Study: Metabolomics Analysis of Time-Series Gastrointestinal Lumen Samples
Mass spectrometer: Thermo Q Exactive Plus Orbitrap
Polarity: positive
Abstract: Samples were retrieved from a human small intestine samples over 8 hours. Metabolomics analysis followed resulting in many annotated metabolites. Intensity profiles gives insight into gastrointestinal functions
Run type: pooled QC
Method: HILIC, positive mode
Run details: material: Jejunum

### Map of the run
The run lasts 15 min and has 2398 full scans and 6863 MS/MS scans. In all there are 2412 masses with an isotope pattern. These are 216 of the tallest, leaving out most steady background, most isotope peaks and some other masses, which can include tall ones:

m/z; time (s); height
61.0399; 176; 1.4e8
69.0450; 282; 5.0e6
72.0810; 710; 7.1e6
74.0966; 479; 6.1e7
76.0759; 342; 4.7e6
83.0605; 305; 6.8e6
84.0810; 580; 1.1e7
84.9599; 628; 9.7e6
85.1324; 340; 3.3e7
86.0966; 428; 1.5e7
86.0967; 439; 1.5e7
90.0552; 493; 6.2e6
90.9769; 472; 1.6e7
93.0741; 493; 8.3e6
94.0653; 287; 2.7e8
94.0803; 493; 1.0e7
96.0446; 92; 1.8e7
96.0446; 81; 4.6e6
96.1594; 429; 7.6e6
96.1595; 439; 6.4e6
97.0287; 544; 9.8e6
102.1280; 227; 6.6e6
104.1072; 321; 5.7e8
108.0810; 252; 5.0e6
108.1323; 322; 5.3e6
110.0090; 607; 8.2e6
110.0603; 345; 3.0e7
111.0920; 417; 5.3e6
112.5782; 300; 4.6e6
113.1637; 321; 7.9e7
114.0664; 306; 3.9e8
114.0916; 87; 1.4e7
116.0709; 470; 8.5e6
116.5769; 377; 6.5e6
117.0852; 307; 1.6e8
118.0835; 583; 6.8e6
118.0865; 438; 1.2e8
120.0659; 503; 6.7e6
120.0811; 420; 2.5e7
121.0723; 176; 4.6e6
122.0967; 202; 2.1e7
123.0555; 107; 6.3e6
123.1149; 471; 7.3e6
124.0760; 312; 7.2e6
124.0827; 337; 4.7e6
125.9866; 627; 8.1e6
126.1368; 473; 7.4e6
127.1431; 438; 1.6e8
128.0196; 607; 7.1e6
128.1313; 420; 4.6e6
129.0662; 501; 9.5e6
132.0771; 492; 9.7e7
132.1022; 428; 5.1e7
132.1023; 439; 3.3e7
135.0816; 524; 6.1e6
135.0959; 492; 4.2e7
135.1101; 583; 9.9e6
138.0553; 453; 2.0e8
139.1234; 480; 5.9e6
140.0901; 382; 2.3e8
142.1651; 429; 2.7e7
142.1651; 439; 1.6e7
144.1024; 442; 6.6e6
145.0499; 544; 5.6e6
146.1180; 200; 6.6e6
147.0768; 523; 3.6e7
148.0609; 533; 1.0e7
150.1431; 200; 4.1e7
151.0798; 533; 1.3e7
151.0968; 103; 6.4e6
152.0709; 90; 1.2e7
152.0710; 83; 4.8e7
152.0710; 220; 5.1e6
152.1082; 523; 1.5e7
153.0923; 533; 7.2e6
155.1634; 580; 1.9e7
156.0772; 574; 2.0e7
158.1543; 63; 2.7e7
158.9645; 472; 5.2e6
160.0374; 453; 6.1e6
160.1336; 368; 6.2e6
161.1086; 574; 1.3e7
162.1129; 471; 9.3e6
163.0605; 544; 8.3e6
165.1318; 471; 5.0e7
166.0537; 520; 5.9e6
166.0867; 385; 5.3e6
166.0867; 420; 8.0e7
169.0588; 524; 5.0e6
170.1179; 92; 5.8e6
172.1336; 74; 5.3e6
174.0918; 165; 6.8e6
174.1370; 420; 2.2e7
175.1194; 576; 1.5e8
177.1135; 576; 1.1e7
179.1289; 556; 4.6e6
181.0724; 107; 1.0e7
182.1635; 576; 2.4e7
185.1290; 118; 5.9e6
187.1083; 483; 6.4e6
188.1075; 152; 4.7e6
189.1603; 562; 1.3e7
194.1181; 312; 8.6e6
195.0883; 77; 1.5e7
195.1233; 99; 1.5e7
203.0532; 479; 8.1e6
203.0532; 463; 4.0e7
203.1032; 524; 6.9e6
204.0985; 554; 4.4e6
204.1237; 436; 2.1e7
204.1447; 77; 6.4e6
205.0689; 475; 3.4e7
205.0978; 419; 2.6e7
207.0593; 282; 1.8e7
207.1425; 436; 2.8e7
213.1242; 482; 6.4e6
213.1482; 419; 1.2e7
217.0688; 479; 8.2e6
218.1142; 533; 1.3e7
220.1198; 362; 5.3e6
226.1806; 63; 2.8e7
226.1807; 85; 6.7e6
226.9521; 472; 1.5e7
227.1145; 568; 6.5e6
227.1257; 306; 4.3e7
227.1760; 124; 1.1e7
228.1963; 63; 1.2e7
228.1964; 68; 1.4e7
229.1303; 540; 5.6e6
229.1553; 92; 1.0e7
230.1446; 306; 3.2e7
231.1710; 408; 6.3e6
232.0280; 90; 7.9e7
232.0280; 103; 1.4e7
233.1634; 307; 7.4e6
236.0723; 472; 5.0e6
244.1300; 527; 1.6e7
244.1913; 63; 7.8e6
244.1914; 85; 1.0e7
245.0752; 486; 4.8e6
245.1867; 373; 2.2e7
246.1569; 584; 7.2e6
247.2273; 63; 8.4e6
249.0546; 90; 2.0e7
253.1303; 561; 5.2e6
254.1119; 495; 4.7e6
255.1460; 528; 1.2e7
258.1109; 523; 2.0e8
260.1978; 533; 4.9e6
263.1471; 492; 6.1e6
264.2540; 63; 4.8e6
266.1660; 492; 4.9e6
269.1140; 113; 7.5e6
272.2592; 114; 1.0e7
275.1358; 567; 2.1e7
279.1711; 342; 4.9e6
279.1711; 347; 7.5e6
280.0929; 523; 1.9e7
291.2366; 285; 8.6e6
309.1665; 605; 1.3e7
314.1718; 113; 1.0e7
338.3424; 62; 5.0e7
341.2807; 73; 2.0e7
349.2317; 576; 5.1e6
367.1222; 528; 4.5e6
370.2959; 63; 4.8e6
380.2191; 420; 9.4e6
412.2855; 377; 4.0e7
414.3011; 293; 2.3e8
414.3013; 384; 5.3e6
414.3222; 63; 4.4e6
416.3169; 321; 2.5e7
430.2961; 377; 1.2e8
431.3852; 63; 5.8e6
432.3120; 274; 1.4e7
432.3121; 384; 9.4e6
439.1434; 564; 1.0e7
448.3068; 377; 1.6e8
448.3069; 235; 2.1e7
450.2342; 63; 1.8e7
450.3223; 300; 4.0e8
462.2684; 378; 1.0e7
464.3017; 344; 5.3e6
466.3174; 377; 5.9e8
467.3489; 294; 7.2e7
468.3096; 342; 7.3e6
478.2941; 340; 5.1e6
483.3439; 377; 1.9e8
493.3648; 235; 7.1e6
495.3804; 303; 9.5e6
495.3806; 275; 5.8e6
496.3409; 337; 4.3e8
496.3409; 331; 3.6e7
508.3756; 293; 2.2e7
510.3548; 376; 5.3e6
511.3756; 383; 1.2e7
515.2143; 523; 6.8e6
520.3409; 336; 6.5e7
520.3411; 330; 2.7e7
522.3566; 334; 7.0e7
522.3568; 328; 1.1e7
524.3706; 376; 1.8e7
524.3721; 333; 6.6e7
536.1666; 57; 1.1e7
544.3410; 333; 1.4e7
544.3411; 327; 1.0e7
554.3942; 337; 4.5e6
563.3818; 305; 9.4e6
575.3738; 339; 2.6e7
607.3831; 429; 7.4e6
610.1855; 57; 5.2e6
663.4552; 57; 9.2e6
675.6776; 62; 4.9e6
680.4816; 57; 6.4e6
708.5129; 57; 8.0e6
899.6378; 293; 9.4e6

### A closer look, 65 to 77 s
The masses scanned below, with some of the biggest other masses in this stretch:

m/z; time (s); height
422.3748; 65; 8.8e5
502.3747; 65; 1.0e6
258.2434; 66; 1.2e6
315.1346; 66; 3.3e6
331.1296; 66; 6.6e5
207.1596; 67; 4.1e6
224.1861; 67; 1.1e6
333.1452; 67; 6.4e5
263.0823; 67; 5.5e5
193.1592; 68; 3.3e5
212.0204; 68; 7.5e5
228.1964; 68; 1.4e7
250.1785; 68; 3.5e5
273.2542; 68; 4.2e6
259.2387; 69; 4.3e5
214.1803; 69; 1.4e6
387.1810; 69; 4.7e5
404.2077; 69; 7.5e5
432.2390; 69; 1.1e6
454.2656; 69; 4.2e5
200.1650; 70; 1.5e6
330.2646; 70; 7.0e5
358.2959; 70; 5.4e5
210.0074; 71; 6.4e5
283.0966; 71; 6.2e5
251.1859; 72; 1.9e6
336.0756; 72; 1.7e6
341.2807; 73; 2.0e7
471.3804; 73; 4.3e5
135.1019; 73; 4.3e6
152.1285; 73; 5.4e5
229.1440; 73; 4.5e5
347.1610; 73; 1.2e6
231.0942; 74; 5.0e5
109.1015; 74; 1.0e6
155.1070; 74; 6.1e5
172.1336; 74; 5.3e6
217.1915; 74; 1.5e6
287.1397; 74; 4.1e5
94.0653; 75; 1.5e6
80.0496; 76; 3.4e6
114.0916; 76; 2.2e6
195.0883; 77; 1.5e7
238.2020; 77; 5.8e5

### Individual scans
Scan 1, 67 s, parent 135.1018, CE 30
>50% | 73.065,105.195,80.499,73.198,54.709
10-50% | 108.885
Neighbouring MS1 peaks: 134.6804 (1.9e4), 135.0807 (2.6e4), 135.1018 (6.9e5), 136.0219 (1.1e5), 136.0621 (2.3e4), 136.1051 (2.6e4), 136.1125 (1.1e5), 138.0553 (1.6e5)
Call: Ion formula C6H15O3+; adduct and structure open. A better scan would help confirm this. Some main peaks are unassigned, so the spectrum may be mixed.

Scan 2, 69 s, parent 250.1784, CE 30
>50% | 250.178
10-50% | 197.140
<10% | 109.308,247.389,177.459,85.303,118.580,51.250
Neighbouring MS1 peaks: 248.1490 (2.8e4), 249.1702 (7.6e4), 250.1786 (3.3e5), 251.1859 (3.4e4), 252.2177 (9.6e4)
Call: Ion formula C13H25NNaO2+; adduct and structure open. Another ion of the same compound would help confirm this.

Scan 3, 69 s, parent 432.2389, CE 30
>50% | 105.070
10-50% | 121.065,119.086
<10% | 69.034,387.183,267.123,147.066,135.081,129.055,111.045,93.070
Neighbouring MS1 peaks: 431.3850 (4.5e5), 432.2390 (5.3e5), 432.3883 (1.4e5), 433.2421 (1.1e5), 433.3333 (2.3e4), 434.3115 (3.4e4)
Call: Best ion formula, uncertain: C24H34NO6+.
Peak assignments: 267.123 C14H19O5+ | 147.066 C6H11O4+ | 135.081 C9H11O+ | 129.055 C6H9O3+ | 121.065 C8H9O+ | 119.086 C9H11+ | 105.070 C8H9+ | 69.034 C4H5O+

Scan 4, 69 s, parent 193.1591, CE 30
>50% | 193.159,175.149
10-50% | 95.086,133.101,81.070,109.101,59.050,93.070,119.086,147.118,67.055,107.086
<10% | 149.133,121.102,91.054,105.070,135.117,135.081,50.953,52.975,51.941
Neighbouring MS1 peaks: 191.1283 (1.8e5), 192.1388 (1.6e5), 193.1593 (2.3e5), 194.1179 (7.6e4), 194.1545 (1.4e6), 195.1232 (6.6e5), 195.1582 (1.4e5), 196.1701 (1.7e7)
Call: Ion formula C13H21O+; adduct and structure open. May be an in-source fragment.
Peak assignments: 193.159 C13H21O+ (precursor) | 175.149 C13H19+ loss of H2O | 149.133 C11H17+ loss of C2H4O | 147.118 C11H15+ loss of C2H6O | 135.117 C10H15+ loss of C3H6O | 135.081 C9H11O+ loss of C4H10 | 133.101 C10H13+ loss of C3H8O | 121.102 C9H13+ loss of C4H8O | 119.086 C9H11+ loss of C4H10O | 109.101 C8H13+ loss of C5H8O | 107.086 C8H11+ loss of C5H10O | 105.070 C8H9+ loss of C5H12O | 95.086 C7H11+ loss of C6H10O | 93.070 C7H9+ | 91.054 C7H7+ | 81.070 C6H9+ | 67.055 C5H7+ | 59.050 C3H7O+

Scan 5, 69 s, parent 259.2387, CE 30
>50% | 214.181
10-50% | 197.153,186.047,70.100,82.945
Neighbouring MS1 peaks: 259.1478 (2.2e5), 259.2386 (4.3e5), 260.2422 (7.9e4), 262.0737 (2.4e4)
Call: Best ion formula, uncertain: C14H31N2O2+.
Peak assignments: 214.181 C12H24NO2+ loss of C2H7N

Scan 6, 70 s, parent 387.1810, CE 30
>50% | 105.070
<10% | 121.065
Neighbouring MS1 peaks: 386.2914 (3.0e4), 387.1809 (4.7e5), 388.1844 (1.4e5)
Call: Tentatively Cc1ccc(C2OC3COC(c4ccc(C)cc4)OC3C(C(O)CO)O2)cc1 (C22H26O6, [M+H]+).
Chance of each structure for C22H26O6 [M+H]+: Cc1ccc(C2OC3COC(c4ccc(C)cc4)OC3C(C(O)CO)O2)cc1 (0.66) | Cc1ccccc1C1OC2COC(c3ccccc3C)OC2C(C(O)CO)O1 (0.03) | none of these (0.31)
Peak assignments: 105.070 C8H9+

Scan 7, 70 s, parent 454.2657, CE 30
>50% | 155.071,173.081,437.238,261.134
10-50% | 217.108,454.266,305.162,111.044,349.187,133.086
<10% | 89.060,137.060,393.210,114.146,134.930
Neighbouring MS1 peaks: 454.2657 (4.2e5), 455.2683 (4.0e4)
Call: Ion C20H40NO10+, likely [M+NH4]+ of C20H36O10; structure open. Likely class: Carboxylic acids and derivatives.
Chance of each structure for C20H36O10 [M+NH4]+: O=C1CCCCC(=O)OCCOCCOCCOCCOCCOCCOCCO1 (in silico) (0.15) | none of these (0.85)
Peak assignments: 454.266 C20H40NO10+ (precursor) | 349.187 C16H29O8+ | 261.134 C12H21O6+ | 217.108 C10H17O5+ | 173.081 C8H13O4+ | 155.071 C8H11O3+ | 137.060 C8H9O2+ | 133.086 C6H13O3+ | 111.044 C6H7O2+ | 89.060 C4H9O2+

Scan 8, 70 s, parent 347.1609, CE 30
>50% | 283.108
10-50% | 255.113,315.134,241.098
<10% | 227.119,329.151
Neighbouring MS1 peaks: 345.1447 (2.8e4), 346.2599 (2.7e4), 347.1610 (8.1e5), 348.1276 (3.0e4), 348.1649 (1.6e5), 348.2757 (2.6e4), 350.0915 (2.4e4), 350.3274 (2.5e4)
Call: Ion C18H23N2O5+, likely [M+H]+ of C18H22N2O5; structure open.
Peak assignments: 315.134 C17H19N2O4+ loss of CH4O | 283.108 C16H15N2O3+ | 255.113 C15H15N2O2+ loss of C3H8O3 | 241.098 C14H13N2O2+ | 227.119 C14H15N2O+

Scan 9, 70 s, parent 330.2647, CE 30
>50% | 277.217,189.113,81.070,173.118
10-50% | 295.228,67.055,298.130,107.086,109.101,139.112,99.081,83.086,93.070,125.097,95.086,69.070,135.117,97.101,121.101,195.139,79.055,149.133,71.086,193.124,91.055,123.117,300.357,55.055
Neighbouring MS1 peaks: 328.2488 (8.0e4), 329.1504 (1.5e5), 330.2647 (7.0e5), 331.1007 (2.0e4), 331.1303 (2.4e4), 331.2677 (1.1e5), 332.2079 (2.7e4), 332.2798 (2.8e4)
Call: Ion formula C18H36NO4+; adduct and structure open.
Peak assignments: 295.228 C18H31O3+ loss of H2O + NH3 | 277.217 C18H29O2+ loss of 2 H2O + NH3 | 189.113 C9H17O4+ | 173.118 C9H17O3+ | 149.133 C11H17+ | 139.112 C9H15O+ | 135.117 C10H15+ | 125.097 C8H13O+ | 123.117 C9H15+ | 121.101 C9H13+ | 109.101 C8H13+ | 107.086 C8H11+ | 99.081 C6H11O+ | 97.101 C7H13+ | 95.086 C7H11+ | 93.070 C7H9+ | 91.055 C7H7+ | 83.086 C6H11+ | 81.070 C6H9+ | 79.055 C6H7+ | 71.086 C5H11+ | 69.070 C5H9+ | 67.055 C5H7+ | 55.055 C4H7+

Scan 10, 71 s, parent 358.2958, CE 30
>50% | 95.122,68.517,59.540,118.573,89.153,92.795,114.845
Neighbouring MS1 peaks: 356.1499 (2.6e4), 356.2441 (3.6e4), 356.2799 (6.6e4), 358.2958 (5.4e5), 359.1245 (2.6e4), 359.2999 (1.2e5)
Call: Best ion formula, uncertain: C20H40NO4+. Another ion of the same compound would help confirm this. Some main peaks are unassigned, so the spectrum may be mixed.

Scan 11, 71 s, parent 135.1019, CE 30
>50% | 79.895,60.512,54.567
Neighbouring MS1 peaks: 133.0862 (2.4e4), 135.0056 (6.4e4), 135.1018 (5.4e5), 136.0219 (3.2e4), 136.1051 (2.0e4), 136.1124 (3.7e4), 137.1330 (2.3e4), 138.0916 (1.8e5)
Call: Best ion formula, uncertain: C6H15O3+. A better scan would help confirm this. Some main peaks are unassigned, so the spectrum may be mixed.

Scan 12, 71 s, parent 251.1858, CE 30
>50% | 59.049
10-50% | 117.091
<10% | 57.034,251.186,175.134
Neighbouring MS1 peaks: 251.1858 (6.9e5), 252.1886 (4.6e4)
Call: Tentatively Tetrapropylene glycol, CC(O)COC(C)COC(C)COC(C)CO (C12H26O5, [M+H]+). Likely class: Organooxygen compounds.
Chance of each structure for C12H26O5 [M+H]+: Tetrapropylene glycol, CC(O)COC(C)COC(C)COC(C)CO (0.54) | CC(O)COCC(C)OC(C)COCC(C)O (0.07) | 1-[2-[2-(2-hydroxypropoxy)propoxy]propoxy]propan-2-ol, CC(O)COCC(C)OCC(C)OCC(C)O (0.06) | 3-[3-[3-(3-hydroxypropoxy)propoxy]propoxy]propan-1-ol, OCCCOCCCOCCCOCCCO (0.04) | none of these (0.29)
Peak assignments: 251.186 C12H27O5+ (precursor) | 117.091 C6H13O2+ | 59.049 C3H7O+ | 57.034 C3H5O+

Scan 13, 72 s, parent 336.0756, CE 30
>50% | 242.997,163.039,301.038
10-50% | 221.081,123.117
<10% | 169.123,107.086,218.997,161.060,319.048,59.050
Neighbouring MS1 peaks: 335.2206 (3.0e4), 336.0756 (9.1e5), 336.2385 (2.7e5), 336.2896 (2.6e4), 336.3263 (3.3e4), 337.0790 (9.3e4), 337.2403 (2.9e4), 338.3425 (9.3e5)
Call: Ion C12H18NO8S+, likely [M+NH4]+ of C12H14O8S; structure open.
Peak assignments: 301.038 C12H13O7S+ loss of H2O + NH3 | 242.997 C9H7O6S+ | 218.997 C7H7O6S+ | 169.123 C10H17O2+ | 163.039 C9H7O3+ | 161.060 C10H9O2+ | 123.117 C9H15+ | 107.086 C8H11+

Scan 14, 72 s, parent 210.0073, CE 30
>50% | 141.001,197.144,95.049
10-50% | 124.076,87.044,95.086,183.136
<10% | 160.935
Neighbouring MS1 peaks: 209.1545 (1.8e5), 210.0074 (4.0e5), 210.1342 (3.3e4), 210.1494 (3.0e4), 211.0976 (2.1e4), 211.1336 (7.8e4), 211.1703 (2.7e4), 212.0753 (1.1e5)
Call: By mass alone: 87.044 C4H7O2+. No formula scored well. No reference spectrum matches.

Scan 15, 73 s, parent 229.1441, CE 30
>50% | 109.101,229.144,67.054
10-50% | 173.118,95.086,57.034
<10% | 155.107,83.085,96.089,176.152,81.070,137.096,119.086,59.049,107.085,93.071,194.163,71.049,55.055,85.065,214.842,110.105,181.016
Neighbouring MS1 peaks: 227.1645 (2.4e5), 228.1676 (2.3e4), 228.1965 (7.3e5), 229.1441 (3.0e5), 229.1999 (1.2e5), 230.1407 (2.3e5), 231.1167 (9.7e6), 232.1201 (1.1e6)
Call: Ion C12H21O4+, likely [M+H]+ of C12H20O4; structure open.
Peak assignments: 229.144 C12H21O4+ (precursor) | 173.118 C9H17O3+ loss of C3H4O | 155.107 C9H15O2+ loss of C3H6O2 | 109.101 C8H13+ | 95.086 C7H11+ | 83.085 C6H11+ | 81.070 C6H9+ | 67.054 C5H7+ | 57.034 C3H5O+

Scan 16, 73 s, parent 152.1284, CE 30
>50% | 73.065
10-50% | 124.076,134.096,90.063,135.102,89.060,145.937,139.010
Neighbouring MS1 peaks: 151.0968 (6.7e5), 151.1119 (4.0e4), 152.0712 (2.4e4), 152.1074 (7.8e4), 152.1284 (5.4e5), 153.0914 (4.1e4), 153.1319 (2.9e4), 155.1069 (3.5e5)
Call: Likely 2-(2-Ethoxyethoxy)ethanol, CCOCCOCCO (C6H14O3, [M+NH4]+). Likely class: Organooxygen compounds.
Chance of each structure for C6H14O3 [M+NH4]+: 2-(2-Ethoxyethoxy)ethanol, CCOCCOCCO (0.77) | none of these (0.23)
Peak assignments: 135.102 C6H15O3+ loss of NH3 | 89.060 C4H9O2+ | 73.065 C4H9O+ from *CCOCC

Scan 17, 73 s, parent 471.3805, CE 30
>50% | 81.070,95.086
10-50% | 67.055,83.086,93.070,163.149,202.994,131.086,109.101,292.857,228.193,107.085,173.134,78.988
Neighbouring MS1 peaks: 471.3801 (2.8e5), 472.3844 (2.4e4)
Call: By mass alone: 163.149 C12H19+, 131.086 C10H11+, 109.101 C8H13+, 95.086 C7H11+, 83.086 C6H11+, 81.070 C6H9+, 67.055 C5H7+. No formula scored well. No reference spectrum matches.

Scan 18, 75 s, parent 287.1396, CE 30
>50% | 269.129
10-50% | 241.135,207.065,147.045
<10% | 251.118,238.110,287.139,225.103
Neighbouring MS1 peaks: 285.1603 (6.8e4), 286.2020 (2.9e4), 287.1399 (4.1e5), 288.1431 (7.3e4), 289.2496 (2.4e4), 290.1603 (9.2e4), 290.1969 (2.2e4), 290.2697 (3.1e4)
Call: Ion C16H19N2O3+, likely [M+H]+ of C16H18N2O3; structure open.
Peak assignments: 287.139 C16H19N2O3+ (precursor) | 269.129 C16H17N2O2+ loss of H2O | 251.118 C16H15N2O+ loss of 2 H2O | 241.135 C15H17N2O+ loss of CH2O2 | 225.103 C14H13N2O+ loss of C2H6O2 | 147.045 C9H7O2+

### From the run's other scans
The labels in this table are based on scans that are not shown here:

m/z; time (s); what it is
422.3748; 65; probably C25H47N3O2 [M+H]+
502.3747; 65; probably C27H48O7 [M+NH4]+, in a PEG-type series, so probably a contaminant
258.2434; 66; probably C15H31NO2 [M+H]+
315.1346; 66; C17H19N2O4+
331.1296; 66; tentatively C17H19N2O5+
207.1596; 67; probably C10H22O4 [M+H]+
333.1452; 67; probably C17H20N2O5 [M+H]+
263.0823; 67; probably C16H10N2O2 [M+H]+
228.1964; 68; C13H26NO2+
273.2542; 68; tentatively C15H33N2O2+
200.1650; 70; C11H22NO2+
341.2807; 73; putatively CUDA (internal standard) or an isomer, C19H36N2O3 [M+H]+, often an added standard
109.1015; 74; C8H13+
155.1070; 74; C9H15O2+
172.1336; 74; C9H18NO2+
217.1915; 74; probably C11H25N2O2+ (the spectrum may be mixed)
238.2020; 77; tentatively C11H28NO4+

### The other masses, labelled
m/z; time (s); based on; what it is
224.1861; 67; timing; probably [M+NH4]+ of the molecule that gives 207.1596 (C10H22O4)
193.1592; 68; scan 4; C13H21O+
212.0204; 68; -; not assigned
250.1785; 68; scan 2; probably C13H25NNaO2+
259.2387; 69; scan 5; tentatively C14H31N2O2+
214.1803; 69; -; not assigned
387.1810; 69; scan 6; tentatively Cc1ccc(C2OC3COC(c4ccc(C)cc4)OC3C(C(O)CO)O2)cc1, C22H26O6 [M+H]+
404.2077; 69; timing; probably [M+NH4]+ of the molecule that gives 387.1810 (C22H26O6)
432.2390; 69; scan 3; tentatively C24H34NO6+
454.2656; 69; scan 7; probably C20H36O10 [M+NH4]+
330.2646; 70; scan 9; C18H36NO4+
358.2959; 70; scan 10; tentatively C20H40NO4+ (the spectrum may be mixed)
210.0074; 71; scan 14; not assigned
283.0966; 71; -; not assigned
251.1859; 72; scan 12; tentatively Tetrapropylene glycol, C12H26O5 [M+H]+, usually a lab contaminant
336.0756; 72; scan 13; probably C12H14O8S [M+NH4]+
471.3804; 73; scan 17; not assigned
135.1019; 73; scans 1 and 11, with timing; probably [M+H]+ of the molecule that gives 152.1285 (likely 2-(2-Ethoxyethoxy)ethanol), usually a lab contaminant
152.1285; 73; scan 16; likely 2-(2-Ethoxyethoxy)ethanol, C6H14O3 [M+NH4]+, usually a lab contaminant
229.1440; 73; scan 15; probably C12H20O4 [M+H]+
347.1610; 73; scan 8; probably C18H22N2O5 [M+H]+
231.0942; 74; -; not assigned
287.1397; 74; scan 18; probably C16H18N2O3 [M+H]+
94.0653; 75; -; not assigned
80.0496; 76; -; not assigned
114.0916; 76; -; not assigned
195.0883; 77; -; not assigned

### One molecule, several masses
- At 67 s, 2 masses probably come from one molecule, C10H22O4: 207.1596 [M+H]+ and 224.1861 [M+NH4]+.
- At 69 s, 2 masses probably come from one molecule, tentatively Cc1ccc(C2OC3COC(c4ccc(C)cc4)OC3C(C(O)CO)O2)cc1 (C22H26O6): 387.1810 [M+H]+ and 404.2077 [M+NH4]+.
- At 73 s, 2 masses probably come from one molecule, likely 2-(2-Ethoxyethoxy)ethanol (C6H14O3), usually a lab contaminant: 152.1285 [M+NH4]+ and 135.1019 [M+H]+.